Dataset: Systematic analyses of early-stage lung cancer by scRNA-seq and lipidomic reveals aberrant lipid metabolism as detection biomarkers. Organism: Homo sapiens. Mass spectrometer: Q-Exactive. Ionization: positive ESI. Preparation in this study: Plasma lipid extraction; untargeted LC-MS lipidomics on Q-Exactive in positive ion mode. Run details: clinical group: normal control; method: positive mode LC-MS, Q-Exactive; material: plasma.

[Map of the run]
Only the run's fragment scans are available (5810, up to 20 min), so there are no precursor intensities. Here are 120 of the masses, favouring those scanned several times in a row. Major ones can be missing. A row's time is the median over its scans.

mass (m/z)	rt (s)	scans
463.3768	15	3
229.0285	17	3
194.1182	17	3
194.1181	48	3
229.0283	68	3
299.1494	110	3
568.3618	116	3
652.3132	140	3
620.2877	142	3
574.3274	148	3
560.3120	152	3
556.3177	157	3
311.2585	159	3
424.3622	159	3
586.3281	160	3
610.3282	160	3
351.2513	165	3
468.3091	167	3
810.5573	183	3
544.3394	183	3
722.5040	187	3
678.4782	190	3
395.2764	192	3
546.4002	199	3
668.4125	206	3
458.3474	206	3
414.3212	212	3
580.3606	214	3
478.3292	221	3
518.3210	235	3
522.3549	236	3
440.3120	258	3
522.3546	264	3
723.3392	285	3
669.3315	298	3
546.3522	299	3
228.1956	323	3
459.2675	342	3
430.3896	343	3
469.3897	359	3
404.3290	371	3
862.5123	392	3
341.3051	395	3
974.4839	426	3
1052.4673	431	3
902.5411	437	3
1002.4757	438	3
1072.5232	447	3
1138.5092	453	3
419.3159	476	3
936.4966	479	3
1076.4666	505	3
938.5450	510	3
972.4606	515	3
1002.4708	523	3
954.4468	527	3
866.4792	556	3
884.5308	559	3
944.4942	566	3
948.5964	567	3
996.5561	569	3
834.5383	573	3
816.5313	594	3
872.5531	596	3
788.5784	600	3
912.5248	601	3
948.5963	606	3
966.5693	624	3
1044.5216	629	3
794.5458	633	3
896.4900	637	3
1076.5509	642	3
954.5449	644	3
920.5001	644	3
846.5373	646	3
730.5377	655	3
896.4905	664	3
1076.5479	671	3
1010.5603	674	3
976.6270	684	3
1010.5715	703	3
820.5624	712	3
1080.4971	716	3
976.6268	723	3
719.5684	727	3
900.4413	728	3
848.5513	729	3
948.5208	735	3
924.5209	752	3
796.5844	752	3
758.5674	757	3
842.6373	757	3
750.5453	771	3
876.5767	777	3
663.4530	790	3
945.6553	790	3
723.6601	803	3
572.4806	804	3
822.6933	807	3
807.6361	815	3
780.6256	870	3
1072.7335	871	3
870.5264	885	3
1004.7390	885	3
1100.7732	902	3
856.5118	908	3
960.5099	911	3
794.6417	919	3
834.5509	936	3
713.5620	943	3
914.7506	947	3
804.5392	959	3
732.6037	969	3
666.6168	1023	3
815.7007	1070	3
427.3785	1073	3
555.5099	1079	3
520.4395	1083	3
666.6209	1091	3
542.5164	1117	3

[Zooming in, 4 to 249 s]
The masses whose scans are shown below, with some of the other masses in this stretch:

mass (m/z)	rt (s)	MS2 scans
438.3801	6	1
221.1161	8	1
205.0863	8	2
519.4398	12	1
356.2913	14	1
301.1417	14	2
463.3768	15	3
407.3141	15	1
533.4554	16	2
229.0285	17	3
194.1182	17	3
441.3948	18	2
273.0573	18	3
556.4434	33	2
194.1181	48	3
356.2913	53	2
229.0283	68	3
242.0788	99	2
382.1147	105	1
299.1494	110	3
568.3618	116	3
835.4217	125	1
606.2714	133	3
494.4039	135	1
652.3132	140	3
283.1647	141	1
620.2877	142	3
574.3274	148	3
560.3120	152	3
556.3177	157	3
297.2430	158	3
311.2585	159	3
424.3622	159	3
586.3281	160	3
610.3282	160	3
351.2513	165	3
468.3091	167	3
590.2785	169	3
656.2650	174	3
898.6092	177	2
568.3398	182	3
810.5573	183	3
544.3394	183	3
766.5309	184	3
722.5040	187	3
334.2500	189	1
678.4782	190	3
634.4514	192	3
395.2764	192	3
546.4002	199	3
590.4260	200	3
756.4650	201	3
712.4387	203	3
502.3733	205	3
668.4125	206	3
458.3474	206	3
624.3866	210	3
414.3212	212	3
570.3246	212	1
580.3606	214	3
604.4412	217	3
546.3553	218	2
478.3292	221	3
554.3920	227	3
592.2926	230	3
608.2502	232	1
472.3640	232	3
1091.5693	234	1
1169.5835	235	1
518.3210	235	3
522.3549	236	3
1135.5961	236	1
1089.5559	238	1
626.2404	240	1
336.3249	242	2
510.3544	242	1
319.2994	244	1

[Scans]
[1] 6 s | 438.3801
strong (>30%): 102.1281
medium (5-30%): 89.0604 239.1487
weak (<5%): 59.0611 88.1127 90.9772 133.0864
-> Best ion formula, uncertain: C23H52NO6+. Confidence 0.76. Likely class: Organooxygen compounds.
Annotated peaks:
  239.1487 = C10H23O6+

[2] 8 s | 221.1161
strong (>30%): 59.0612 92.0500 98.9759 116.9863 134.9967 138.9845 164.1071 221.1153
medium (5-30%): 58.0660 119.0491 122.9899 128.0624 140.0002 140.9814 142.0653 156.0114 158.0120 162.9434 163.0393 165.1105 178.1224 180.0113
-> Low-mass fragments fit 142.0653 C10H8N+, 59.0612 C2H7N2+, 58.0660 C3H8N+. No formula scored well. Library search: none.

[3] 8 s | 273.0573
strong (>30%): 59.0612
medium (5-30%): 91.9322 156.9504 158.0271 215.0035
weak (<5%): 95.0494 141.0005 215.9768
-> Low-mass fragments fit 59.0612 C2H7N2+. Formula candidates: C10H14ClN4OS+ 0.37. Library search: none.

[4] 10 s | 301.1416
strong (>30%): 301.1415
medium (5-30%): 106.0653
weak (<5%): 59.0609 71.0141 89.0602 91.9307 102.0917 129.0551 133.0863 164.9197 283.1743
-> Low-mass fragments fit 106.0653 C7H8N+, 89.0602 C4H9O2+, 71.0141 C3H3O2+, 59.0609 C2H7N2+. No formula scored well. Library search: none.

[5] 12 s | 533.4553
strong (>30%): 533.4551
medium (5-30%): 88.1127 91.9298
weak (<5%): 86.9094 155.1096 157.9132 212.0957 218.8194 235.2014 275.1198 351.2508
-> The ion is C32H62NaO4+. This ion alone may not settle the call.

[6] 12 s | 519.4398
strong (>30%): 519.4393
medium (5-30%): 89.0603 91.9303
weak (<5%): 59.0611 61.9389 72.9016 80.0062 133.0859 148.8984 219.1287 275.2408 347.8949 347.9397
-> The ion is C31H60NaO4+. This ion alone may not settle the call.

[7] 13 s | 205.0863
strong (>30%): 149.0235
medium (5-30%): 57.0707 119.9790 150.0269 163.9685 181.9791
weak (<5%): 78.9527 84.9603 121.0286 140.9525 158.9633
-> Tentatively Monobutyl phthalate, CCCCOC(=O)c1ccccc1C(=O)O or a related isomer (C12H14O4, [M+H-H2O]+). Confidence 0.55. Likely class: Benzene and substituted derivatives.
Annotated peaks:
  57.0707 = C4H9+
  121.0286 = C7H5O2+ loss of C5H8O
  149.0235 = C8H5O3+ loss of C4H8
Candidates for C12H14O4 [M+H-H2O]+, with the chance of each:
  Monobutyl phthalate, CCCCOC(=O)c1ccccc1C(=O)O: 0.28
  none of these: 0.72

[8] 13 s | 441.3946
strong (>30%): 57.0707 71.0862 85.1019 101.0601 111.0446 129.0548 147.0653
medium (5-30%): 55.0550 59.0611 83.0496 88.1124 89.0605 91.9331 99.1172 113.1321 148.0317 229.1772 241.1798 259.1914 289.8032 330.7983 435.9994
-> Ion C27H53O4+, likely [M+H]+ of C27H52O4; structure open. Confidence 0.87. Likely class: Fatty Acyls.
Annotated peaks:
  55.0550 = C4H7+
  57.0707 = C4H9+
  71.0862 = C5H11+
  83.0496 = C5H7O+
  85.1019 = C6H13+
  99.1172 = C7H15+
  101.0601 = C5H9O2+
  111.0446 = C6H7O2+
  113.1321 = C8H17+
  129.0548 = C6H9O3+
  147.0653 = C6H11O4+
  241.1798 = C14H25O3+
  259.1914 = C14H27O4+
Candidates for C27H52O4 [M+H]+, with the chance of each:
  CCCCCCCCCCCCCOC(=O)CCCCC(=O)OCCCCCCCC (in silico): 0.14
  none of these: 0.86

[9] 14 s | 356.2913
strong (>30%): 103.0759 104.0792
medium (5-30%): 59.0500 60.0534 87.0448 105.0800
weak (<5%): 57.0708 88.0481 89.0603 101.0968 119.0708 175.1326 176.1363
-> Ion C17H40NO6+, likely [M+NH4]+ of C17H36O6; structure open. The selected precursor is its M+2 isotope peak. Confidence 0.70.

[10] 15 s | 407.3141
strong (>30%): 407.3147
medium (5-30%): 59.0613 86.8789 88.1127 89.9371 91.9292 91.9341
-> Best ion formula, uncertain: C23H44NaO4+. This ion alone may not settle the call.

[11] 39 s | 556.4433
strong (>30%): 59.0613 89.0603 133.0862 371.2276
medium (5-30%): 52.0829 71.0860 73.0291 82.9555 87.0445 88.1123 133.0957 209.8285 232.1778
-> Best ion formula, uncertain: C28H62NO9+. Confidence 0.75.
Annotated peaks:
  71.0860 = C5H11+
  73.0291 = C3H5O2+
  87.0445 = C4H7O2+
  89.0603 = C4H9O2+
  133.0862 = C6H13O3+
  371.2276 = C16H35O9+

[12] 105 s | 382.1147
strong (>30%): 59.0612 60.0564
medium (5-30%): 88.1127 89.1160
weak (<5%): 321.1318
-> Low-mass fragments fit 88.1127 C5H14N+, 59.0612 C2H7N2+. Formula candidates: C18H16N5O5+ 0.17. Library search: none.

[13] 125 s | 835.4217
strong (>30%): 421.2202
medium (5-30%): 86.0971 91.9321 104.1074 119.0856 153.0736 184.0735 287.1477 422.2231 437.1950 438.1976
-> Low-mass fragments fit 119.0856 C9H11+, 104.1074 C5H14NO+, 86.0971 C5H12N+. No formula scored well. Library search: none.

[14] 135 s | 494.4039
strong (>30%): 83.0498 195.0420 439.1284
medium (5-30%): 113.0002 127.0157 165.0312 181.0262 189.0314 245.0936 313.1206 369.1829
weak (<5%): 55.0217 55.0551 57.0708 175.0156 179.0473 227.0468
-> Best ion formula, uncertain: C26H56NO7+. This scan alone may not settle the call. Some main peaks are unassigned, so the spectrum may be mixed.

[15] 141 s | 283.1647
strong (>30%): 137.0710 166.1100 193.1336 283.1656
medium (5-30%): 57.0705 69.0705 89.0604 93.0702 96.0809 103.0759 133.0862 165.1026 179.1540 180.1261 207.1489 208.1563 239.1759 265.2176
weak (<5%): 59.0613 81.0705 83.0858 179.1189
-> Best ion formula, uncertain: C14H23N2O4+. The call may need more than this one scan. Confidence 0.53.
Annotated peaks:
  57.0705 = C4H9+
  59.0613 = C2H7N2+
  69.0705 = C5H9+
  81.0705 = C6H9+
  83.0858 = C6H11+
  93.0702 = C7H9+
  96.0809 = C6H10N+
  103.0759 = C5H11O2+
  137.0710 = C7H9N2O+
  165.1026 = C9H13N2O+
  166.1100 = C9H14N2O+•
  179.1189 = C10H15N2O+
  179.1540 = C11H19N2+
  180.1261 = C10H16N2O+•
  193.1336 = C11H17N2O+ loss of C3H6O3
  207.1489 = C12H19N2O+ loss of C2H4O3
  239.1759 = C13H23N2O2+ loss of CO2
  283.1656 = C14H23N2O4+ precursor

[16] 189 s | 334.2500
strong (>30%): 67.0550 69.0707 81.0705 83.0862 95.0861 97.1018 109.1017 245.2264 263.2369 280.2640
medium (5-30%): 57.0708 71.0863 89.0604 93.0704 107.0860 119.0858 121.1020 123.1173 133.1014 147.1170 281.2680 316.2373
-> Low-mass fragments fit 147.1170 C11H15+, 133.1014 C10H13+, 123.1173 C9H15+, 121.1020 C9H13+, 119.0858 C9H11+, 109.1017 C8H13+, 107.0860 C8H11+, 97.1018 C7H13+, 95.0861 C7H11+, 93.0704 C7H9+, 89.0604 C4H9O2+, 83.0862 C6H11+, 81.0705 C6H9+, 71.0863 C5H11+, 69.0707 C5H9+, 67.0550 C5H7+, 57.0708 C4H9+. No formula scored well. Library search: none.

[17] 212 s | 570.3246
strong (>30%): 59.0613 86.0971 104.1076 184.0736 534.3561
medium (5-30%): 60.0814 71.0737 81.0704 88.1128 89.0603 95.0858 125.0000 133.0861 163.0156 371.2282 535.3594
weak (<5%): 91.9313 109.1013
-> Low-mass fragments fit 104.1076 C5H14NO+, 95.0858 C7H11+, 89.0603 C4H9O2+, 88.1128 C5H14N+, 86.0971 C5H12N+, 81.0704 C6H9+, 60.0814 C3H10N+, 59.0613 C2H7N2+. No formula scored well. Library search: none.

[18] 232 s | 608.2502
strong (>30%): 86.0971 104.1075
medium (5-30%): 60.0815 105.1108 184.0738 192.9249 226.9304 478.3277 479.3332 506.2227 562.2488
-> Neutral losses: CH2O2 to 562.2488. Low-mass fragments fit 104.1075 C5H14NO+, 86.0971 C5H12N+, 60.0815 C3H10N+. No formula scored well. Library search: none.

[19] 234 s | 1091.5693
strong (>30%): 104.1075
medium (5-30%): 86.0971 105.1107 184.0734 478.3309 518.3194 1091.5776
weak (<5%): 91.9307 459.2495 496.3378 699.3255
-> Low-mass fragments fit 104.1075 C5H14NO+, 86.0971 C5H12N+. No formula scored well. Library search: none.

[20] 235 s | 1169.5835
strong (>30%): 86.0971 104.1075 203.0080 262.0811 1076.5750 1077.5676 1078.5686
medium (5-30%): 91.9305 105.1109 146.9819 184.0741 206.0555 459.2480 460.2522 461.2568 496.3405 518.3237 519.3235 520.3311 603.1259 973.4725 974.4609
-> Low-mass fragments fit 104.1075 C5H14NO+, 86.0971 C5H12N+. No formula scored well. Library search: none.

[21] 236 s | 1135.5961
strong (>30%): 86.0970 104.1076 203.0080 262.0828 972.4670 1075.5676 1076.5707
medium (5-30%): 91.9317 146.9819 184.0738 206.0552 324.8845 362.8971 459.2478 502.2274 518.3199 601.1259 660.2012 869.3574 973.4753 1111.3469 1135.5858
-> Low-mass fragments fit 104.1076 C5H14NO+, 86.0970 C5H12N+. No formula scored well. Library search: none.

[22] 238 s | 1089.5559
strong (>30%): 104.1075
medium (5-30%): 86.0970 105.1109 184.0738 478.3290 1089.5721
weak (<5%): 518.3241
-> Low-mass fragments fit 104.1075 C5H14NO+, 86.0970 C5H12N+. No formula scored well. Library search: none.

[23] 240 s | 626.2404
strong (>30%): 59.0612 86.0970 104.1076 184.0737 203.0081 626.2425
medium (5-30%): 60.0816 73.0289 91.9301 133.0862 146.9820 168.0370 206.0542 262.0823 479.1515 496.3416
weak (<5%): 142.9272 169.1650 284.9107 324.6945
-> Low-mass fragments fit 104.1076 C5H14NO+, 86.0970 C5H12N+, 73.0289 C3H5O2+, 60.0816 C3H10N+, 59.0612 C2H7N2+. No formula scored well. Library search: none.

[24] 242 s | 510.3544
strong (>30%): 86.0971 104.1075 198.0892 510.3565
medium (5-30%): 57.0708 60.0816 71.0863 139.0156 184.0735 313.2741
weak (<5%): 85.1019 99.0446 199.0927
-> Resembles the [M]+ spectrum of LPC 16:0 (m/z 496.3398); the precursor differs by +CH2. Ion formula C25H53NO7P+. Reads as one more CH2 (methylated form or homolog). Treat the relationship as a lead only.
Annotated peaks:
  57.0708 = C4H9+
  60.0816 = C3H10N+
  71.0863 = C5H11+
  85.1019 = C6H13+
  86.0971 = C5H12N+
  104.1075 = C5H14NO+
  139.0156 = C3H8O4P+
  198.0892 = C6H17NO4P+
  510.3565 = C25H53NO7P+ precursor

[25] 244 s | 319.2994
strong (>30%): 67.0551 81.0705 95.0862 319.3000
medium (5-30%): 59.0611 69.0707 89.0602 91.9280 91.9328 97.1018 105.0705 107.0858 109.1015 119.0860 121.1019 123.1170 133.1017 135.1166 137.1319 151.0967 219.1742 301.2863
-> The ion is C22H39O+. Confidence 1.00. Likely class: Fatty Acyls.
Annotated peaks:
  67.0551 = C5H7+
  69.0707 = C5H9+
  81.0705 = C6H9+
  95.0862 = C7H11+
  97.1018 = C7H13+
  105.0705 = C8H9+
  107.0858 = C8H11+
  109.1015 = C8H13+
  119.0860 = C9H11+
  121.1019 = C9H13+
  123.1170 = C9H15+
  133.1017 = C10H13+
  135.1166 = C10H15+
  137.1319 = C10H17+
  219.1742 = C15H23O+
  319.3000 = C22H39O+ precursor

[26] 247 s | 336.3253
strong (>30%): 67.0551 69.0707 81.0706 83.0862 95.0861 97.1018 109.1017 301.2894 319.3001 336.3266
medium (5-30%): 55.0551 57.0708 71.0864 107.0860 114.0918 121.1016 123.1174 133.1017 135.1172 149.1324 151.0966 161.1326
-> A weak lead: FA 22:2 amide, C22H41NO, [M+H]+. Confidence 0.92.
Annotated peaks:
  55.0551 = C4H7+
  57.0708 = C4H9+
  67.0551 = C5H7+
  69.0707 = C5H9+
  71.0864 = C5H11+
  81.0706 = C6H9+
  83.0862 = C6H11+
  95.0861 = C7H11+
  97.1018 = C7H13+
  107.0860 = C8H11+
  109.1017 = C8H13+
  114.0918 = C6H12NO+
  121.1016 = C9H13+
  123.1174 = C9H15+
  133.1017 = C10H13+
  135.1172 = C10H15+
  149.1324 = C11H17+
  161.1326 = C12H17+
  301.2894 = C22H37+ loss of H2O + NH3
  319.3001 = C22H39O+ loss of NH3
  336.3266 = C22H42NO+ precursor

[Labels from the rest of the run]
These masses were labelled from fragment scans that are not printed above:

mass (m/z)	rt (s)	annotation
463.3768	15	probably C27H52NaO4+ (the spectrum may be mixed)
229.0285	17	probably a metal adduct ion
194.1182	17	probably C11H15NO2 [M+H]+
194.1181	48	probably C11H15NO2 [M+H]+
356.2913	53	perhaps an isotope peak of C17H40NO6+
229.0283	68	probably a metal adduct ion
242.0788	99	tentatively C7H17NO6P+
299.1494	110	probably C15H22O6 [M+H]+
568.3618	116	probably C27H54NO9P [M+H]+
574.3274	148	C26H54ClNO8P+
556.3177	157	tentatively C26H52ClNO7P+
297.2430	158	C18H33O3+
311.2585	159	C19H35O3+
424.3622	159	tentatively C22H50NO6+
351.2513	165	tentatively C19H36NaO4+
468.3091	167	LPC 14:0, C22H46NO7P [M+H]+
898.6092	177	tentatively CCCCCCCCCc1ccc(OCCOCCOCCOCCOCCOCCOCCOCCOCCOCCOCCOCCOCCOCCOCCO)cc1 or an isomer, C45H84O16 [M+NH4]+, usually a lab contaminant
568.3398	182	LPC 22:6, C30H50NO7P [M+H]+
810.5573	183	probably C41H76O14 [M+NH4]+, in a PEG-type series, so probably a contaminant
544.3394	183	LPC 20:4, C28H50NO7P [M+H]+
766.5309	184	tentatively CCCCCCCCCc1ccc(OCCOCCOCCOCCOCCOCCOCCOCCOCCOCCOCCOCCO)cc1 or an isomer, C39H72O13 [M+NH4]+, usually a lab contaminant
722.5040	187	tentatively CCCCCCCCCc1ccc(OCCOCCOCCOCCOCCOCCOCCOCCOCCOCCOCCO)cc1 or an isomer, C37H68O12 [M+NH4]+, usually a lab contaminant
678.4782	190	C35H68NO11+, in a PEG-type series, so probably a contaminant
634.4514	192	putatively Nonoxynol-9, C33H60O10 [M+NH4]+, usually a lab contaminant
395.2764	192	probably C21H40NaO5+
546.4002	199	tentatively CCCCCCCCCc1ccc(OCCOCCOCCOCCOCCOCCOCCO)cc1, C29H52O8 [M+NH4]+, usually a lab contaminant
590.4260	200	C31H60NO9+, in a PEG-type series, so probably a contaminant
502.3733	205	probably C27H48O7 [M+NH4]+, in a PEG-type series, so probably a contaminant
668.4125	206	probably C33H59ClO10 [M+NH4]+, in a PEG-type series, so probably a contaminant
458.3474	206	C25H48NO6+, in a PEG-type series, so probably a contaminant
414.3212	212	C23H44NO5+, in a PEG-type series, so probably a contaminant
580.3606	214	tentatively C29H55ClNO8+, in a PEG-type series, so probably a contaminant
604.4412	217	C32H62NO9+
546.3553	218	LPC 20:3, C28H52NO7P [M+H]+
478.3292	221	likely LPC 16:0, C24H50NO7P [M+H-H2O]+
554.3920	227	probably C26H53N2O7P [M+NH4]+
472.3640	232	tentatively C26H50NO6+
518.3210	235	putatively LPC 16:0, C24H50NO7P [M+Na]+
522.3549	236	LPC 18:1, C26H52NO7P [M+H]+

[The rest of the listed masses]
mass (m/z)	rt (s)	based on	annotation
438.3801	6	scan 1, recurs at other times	tentatively C23H52NO6+ (perhaps background, or a peak's tail)
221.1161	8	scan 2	unknown
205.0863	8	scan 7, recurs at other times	tentatively Monobutyl phthalate or an isomer, C12H14O4 [M+H-H2O]+, usually a lab contaminant (perhaps background, or a peak's tail)
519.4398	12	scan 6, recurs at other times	probably C31H60NaO4+ (perhaps background, or a peak's tail)
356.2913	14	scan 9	perhaps an isotope peak of C17H40NO6+
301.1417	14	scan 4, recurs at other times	unknown (perhaps background, or a peak's tail)
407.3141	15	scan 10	tentatively C23H44NaO4+
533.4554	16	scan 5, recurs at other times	probably C32H62NaO4+ (perhaps background, or a peak's tail)
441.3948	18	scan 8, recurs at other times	probably C27H52O4 [M+H]+ (perhaps background, or a peak's tail)
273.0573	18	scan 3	unknown
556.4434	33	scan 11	tentatively C28H62NO9+
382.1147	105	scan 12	unknown
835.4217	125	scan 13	unknown
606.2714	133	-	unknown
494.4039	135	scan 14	tentatively C26H56NO7+ (the spectrum may be mixed)
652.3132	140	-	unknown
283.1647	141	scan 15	tentatively C14H23N2O4+
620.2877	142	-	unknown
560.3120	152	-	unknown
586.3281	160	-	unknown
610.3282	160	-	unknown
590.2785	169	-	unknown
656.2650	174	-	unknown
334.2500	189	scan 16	unknown
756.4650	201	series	probably an ethoxylated polymer, one of a series 44.026 Da apart in neutral mass
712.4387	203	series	probably an ethoxylated polymer, one of a series 44.026 Da apart in neutral mass
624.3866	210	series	probably an ethoxylated polymer, one of a series 44.026 Da apart in neutral mass
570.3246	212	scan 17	unknown
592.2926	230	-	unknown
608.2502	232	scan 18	unknown
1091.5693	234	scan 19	unknown
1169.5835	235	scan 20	unknown
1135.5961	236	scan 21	unknown
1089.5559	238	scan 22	unknown
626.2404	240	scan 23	unknown
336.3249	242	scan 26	tentatively FA 22:2 amide, C22H41NO [M+H]+, usually a lab contaminant
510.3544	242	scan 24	C25H53NO7P+
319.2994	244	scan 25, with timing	probably [M+H-NH3]+ of the molecule that gives 336.3249 (tentatively FA 22:2 amide), usually a lab contaminant

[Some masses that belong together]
- At 242 s, 2 masses probably come from one molecule, tentatively FA 22:2 amide (C22H41NO), usually a lab contaminant: 336.3249 [M+H]+ and 319.2994 [M+H-NH3]+.